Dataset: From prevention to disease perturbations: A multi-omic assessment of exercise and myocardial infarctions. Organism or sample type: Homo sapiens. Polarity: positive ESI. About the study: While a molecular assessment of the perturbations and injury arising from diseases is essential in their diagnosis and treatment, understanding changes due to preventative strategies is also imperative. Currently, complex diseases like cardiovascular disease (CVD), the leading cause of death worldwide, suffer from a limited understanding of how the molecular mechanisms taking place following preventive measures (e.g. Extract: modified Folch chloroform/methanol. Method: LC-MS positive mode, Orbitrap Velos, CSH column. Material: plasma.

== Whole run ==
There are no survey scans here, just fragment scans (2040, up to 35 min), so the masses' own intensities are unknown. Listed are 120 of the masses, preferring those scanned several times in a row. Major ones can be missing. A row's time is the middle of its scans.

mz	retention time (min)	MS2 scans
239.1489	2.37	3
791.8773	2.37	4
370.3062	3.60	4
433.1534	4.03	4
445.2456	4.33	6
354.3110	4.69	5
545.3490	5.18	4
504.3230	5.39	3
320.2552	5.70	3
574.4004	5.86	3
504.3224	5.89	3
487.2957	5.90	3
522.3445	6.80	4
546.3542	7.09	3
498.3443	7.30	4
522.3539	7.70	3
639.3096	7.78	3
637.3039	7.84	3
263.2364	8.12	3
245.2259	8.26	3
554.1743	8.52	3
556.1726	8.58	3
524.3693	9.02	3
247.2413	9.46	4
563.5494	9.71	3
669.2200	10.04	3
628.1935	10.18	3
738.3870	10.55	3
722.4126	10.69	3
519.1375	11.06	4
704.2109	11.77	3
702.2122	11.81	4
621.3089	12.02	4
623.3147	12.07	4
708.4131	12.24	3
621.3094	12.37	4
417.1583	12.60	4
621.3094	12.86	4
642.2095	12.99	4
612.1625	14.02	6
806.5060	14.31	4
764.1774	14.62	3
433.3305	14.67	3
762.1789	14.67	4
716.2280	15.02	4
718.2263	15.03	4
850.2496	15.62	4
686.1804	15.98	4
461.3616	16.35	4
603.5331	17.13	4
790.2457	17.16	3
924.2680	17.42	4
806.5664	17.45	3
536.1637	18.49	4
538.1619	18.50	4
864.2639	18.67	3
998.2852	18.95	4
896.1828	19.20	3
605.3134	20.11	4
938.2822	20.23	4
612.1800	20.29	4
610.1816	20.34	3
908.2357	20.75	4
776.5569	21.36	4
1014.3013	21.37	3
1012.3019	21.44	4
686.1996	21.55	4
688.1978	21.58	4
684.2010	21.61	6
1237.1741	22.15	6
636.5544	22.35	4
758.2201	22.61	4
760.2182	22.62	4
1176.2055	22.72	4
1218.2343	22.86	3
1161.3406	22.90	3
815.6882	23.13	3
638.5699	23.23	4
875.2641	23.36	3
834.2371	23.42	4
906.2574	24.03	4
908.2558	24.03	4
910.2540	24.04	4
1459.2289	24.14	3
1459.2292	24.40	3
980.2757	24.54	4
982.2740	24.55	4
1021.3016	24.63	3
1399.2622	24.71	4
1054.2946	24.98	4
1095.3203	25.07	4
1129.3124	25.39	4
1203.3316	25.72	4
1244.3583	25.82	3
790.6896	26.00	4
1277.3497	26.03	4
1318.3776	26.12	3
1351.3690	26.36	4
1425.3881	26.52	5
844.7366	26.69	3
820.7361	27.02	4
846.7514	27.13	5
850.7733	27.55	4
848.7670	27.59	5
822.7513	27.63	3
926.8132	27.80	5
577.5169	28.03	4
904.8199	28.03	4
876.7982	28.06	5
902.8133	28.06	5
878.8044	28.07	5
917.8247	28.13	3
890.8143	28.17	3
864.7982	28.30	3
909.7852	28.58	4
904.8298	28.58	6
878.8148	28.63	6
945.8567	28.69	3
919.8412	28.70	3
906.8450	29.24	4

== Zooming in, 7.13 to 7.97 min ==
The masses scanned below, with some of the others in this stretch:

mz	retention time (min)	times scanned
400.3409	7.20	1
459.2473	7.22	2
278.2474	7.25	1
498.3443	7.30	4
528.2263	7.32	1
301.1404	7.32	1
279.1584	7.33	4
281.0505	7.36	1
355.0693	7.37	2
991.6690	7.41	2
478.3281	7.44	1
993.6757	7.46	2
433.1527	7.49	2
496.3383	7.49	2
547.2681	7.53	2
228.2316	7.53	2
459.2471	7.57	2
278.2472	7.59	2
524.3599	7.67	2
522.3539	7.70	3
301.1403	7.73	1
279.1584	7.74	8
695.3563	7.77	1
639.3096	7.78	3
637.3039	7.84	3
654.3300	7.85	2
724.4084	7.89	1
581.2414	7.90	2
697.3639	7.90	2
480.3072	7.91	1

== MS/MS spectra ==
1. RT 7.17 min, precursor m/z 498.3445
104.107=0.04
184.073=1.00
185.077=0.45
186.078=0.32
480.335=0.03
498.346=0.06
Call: Best ion formula, uncertain: C24H51NO7P+. The selected precursor is its M+2 isotope peak. (p = 0.69)

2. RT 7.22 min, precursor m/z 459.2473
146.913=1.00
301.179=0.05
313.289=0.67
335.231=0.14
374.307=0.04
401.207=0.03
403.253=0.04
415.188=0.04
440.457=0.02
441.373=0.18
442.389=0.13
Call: Best ion formula, uncertain: C21H41NaO7P+. A better scan would help confirm this. Much of the strong signal is not assigned to this ion.

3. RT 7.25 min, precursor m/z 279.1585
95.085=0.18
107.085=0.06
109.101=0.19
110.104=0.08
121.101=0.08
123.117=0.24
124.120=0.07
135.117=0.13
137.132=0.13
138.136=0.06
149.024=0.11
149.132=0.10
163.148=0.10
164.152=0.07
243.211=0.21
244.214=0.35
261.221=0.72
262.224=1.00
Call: Ion C16H23O4+, likely [M+H]+ of C16H22O4; structure open.

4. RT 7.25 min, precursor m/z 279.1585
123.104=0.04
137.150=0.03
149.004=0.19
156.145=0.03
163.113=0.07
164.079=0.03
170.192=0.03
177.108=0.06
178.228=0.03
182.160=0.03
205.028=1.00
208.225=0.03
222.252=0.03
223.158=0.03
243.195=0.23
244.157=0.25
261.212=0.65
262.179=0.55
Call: Ion formula C16H23O4+; adduct and structure open. A better scan would help confirm this. Much of the strong signal is not assigned to this ion.

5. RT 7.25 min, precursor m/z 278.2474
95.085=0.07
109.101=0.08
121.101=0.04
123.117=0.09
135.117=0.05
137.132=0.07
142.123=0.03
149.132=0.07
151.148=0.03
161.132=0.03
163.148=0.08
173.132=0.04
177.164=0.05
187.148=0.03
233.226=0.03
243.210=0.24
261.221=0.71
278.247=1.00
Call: Ion formula C18H32NO+; adduct and structure open. (p = 0.98).
Annotated peaks: 95.085 C7H11+ | 109.101 C8H13+ | 121.101 C9H13+ | 123.117 C9H15+ | 135.117 C10H15+ | 137.132 C10H17+ | 142.123 C8H16NO+ | 149.132 C11H17+ | 151.148 C11H19+ | 163.148 C12H19+ | 177.164 C13H21+ | 233.226 C17H29+ (CH3NO lost) | 243.210 C18H27+ (H2O + NH3 lost) | 261.221 C18H29O+ (NH3 lost) | 278.247 precursor

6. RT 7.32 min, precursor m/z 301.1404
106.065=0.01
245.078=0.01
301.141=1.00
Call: Ion C16H22NaO4+, likely [M+Na]+ of C16H22O4; structure open. A better scan would help confirm this. (p = 0.73).
Chance of each structure for C16H22O4 [M+Na]+: 0.18 Diisobutyl phthalate, CC(C)COC(=O)c1ccccc1C(=O)OCC(C)C | 0.07 Dibutyl terephthalate, CCCCOC(=O)c1ccc(C(=O)OCCCC)cc1 | 0.75 not listed
Annotated peaks: 245.078 C12H14NaO4+ (C4H8 lost) | 301.141 precursor

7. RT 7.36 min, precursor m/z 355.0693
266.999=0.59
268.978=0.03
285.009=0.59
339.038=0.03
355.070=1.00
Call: Reads as siloxane background ion. (p = 0.95)

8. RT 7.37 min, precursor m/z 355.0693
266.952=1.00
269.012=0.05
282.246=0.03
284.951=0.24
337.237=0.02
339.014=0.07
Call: Reads as siloxane background ion. A better scan would help confirm this. (p = 0.93)

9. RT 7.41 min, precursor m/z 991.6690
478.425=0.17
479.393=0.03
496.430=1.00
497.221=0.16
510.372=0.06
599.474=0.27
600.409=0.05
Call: Ion formula C48H101N2O14P2+; adduct and structure open. A better scan would help confirm this. (p = 0.95).
Annotated peaks: 478.425 C30H56NO3+ | 510.372 C36H48NO+ | 599.474 C30H68N2O7P+

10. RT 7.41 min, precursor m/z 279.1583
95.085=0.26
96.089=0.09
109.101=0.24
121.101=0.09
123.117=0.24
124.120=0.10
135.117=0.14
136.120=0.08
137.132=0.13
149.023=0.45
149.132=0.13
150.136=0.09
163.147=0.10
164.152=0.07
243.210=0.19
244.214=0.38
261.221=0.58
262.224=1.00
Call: Ion C16H23O4+, likely [M+H]+ of C16H22O4; structure open.

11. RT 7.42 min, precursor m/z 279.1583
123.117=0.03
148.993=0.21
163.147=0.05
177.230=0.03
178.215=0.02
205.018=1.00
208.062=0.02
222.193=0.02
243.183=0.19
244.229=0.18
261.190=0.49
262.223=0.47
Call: Ion formula C16H23O4+; adduct and structure open. A better scan would help confirm this. Much of the strong signal is not assigned to this ion.

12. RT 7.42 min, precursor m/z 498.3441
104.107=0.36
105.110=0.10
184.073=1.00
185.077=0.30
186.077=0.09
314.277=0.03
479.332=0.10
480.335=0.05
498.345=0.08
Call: Best ion formula, uncertain: C24H51NO7P+. The selected precursor is its M+2 isotope peak. (p = 0.68)

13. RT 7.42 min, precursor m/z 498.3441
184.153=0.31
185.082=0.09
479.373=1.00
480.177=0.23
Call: Best ion formula, uncertain: C24H51NO7P+. The selected precursor is its M+2 isotope peak.

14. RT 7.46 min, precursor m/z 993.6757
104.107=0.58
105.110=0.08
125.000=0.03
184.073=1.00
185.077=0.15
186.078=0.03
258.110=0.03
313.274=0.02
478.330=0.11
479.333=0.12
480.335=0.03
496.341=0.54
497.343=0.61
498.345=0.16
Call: Best ion formula, uncertain: C48H101N2O14P2+. The selected precursor is its M+2 isotope peak. (p = 0.87)

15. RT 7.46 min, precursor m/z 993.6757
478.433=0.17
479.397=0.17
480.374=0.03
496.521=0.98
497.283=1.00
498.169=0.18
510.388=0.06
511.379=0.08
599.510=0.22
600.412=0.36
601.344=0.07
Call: Best ion formula, uncertain: C48H101N2O14P2+. The selected precursor is its M+2 isotope peak. (p = 0.85)

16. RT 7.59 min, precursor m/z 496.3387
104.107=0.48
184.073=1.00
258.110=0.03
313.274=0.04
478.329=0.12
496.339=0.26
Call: Lipid: LPC 16:0 (C24H50NO7P, [M+H]+). The spectrum gives chain length, not branching or attachment site.
Annotated peaks: 104.107 C5H14NO+ | 184.073 C5H15NO4P+ | 478.329 C24H49NO6P+ (H2O lost) | 496.339 precursor

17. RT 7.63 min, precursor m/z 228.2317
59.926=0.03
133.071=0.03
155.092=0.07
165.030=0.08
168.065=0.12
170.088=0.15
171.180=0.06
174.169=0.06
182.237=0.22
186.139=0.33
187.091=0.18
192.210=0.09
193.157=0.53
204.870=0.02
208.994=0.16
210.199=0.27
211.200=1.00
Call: Best ion formula, uncertain: C14H30NO+. A better scan would help confirm this. Much of the strong signal is not assigned to this ion.

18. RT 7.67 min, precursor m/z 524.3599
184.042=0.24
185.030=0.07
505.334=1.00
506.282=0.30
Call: Best ion formula, uncertain: C26H53NO7P+. The selected precursor is its M+2 isotope peak.

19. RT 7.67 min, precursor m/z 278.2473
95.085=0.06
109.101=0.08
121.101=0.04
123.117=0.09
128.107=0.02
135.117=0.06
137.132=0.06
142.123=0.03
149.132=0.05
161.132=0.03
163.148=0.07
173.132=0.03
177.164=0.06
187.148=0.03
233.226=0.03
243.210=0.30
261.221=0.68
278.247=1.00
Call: Ion formula C18H32NO+; adduct and structure open. (p = 0.99).
Annotated peaks: 95.085 C7H11+ | 109.101 C8H13+ | 121.101 C9H13+ | 123.117 C9H15+ | 135.117 C10H15+ | 137.132 C10H17+ | 149.132 C11H17+ | 163.148 C12H19+ | 177.164 C13H21+ | 243.210 C18H27+ (H2O + NH3 lost) | 261.221 C18H29O+ (NH3 lost) | 278.247 precursor

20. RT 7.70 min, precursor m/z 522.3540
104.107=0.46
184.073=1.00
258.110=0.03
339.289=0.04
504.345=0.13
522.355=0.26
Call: lysophosphatidylcholine; LPC 18:1; C26H52NO7P; [M+H]+.
Annotated peaks: 104.107 C5H14NO+ | 184.073 C5H15NO4P+ | 504.345 C26H51NO6P+ (H2O lost) | 522.355 precursor

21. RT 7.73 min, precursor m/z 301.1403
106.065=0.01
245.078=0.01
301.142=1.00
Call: Best ion formula, uncertain: C16H22NaO4+. Another ion of the same compound would help confirm this. (p = 0.69).
Annotated peaks: 245.078 C12H14NaO4+ (C4H8 lost) | 301.142 precursor

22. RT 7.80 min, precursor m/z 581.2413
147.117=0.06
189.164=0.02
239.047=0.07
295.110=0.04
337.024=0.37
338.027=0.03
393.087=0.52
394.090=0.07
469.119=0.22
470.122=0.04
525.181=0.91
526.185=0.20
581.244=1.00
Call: Mass differences fit C4H8 to 525.181. Small ions: 147.117 C11H15+.

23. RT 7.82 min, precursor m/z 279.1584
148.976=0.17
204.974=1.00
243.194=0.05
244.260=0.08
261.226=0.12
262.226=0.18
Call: Best ion formula, uncertain: C16H23O4+. Much of the strong signal is not assigned to this ion.

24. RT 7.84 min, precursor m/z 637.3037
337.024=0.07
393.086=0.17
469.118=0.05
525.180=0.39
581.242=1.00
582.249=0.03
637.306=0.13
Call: Formula candidates: C29H49O15+ 0.74. The first would be C29H48O15 as [M+H]+. If C29H49O15+: fragments: 581.242 C25H41O15+, 525.180 C21H33O15+, 469.118 C17H25O15+, 393.086 C11H21O15+. Mass differences fit C4H8 to 581.242.

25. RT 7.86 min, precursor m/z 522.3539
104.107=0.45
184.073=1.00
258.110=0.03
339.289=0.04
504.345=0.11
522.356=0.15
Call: [M+H]+ of LPC 18:1, C26H52NO7P (rule-based lipid annotation).
Annotated peaks: 104.107 C5H14NO+ | 184.073 C5H15NO4P+ | 504.345 C26H51NO6P+ (H2O lost) | 522.356 precursor

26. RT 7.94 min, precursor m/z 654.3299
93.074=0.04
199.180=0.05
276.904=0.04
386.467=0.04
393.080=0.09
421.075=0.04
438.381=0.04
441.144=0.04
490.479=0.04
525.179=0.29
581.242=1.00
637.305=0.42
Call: Best ion formula, uncertain: C33H54NO8P2+. (p = 0.58).
Chance of each structure for C33H50O8P2 [M+NH4]+: 0.33 CC(C)(C)c1ccc(OP2(=O)OCC3(CO2)COP(=O)(Oc2ccc(C(C)(C)C)cc2C(C)(C)C)OC3)c(C(C)(C)C)c1 | 0.67 not listed
Annotated peaks: 525.179 C25H35O8P2+ | 581.242 C29H43O8P2+ (C4H11N lost) | 637.305 C33H51O8P2+ (NH3 lost)

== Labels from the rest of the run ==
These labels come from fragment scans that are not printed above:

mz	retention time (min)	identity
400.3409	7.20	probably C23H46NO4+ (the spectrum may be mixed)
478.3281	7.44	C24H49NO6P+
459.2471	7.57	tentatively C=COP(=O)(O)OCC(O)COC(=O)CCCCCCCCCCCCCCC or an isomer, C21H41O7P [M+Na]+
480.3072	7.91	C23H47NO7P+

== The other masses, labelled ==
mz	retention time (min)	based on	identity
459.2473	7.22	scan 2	tentatively C21H41NaO7P+ (the spectrum may be mixed)
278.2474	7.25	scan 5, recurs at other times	C18H32NO+ (perhaps background, or a peak's tail)
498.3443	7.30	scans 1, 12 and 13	perhaps an isotope peak of C24H51NO7P+
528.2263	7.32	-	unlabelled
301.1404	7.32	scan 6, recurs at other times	probably C16H22O4 [M+Na]+ (perhaps background, or a peak's tail)
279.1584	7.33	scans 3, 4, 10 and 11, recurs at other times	probably C16H22O4 [M+H]+ (perhaps background, or a peak's tail)
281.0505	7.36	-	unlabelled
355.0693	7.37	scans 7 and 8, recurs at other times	probably a siloxane background ion (perhaps background, or a peak's tail)
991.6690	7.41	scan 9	probably C48H101N2O14P2+
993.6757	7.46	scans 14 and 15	perhaps an isotope peak of C48H101N2O14P2+
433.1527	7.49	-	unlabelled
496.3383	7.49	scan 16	LPC 16:0, C24H50NO7P [M+H]+
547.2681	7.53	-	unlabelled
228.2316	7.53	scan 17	tentatively C14H30NO+ (the spectrum may be mixed)
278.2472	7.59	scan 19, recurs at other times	C18H32NO+ (perhaps background, or a peak's tail)
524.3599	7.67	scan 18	perhaps an isotope peak of C26H53NO7P+
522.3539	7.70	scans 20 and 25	LPC 18:1, C26H52NO7P [M+H]+
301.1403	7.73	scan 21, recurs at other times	tentatively C16H22NaO4+ (perhaps background, or a peak's tail)
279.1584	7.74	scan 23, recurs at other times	tentatively C16H23O4+ (the spectrum may be mixed) (perhaps background, or a peak's tail)
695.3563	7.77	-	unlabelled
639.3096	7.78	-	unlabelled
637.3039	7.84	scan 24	unlabelled
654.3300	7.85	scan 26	tentatively C33H54NO8P2+
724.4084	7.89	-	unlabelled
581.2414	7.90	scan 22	unlabelled
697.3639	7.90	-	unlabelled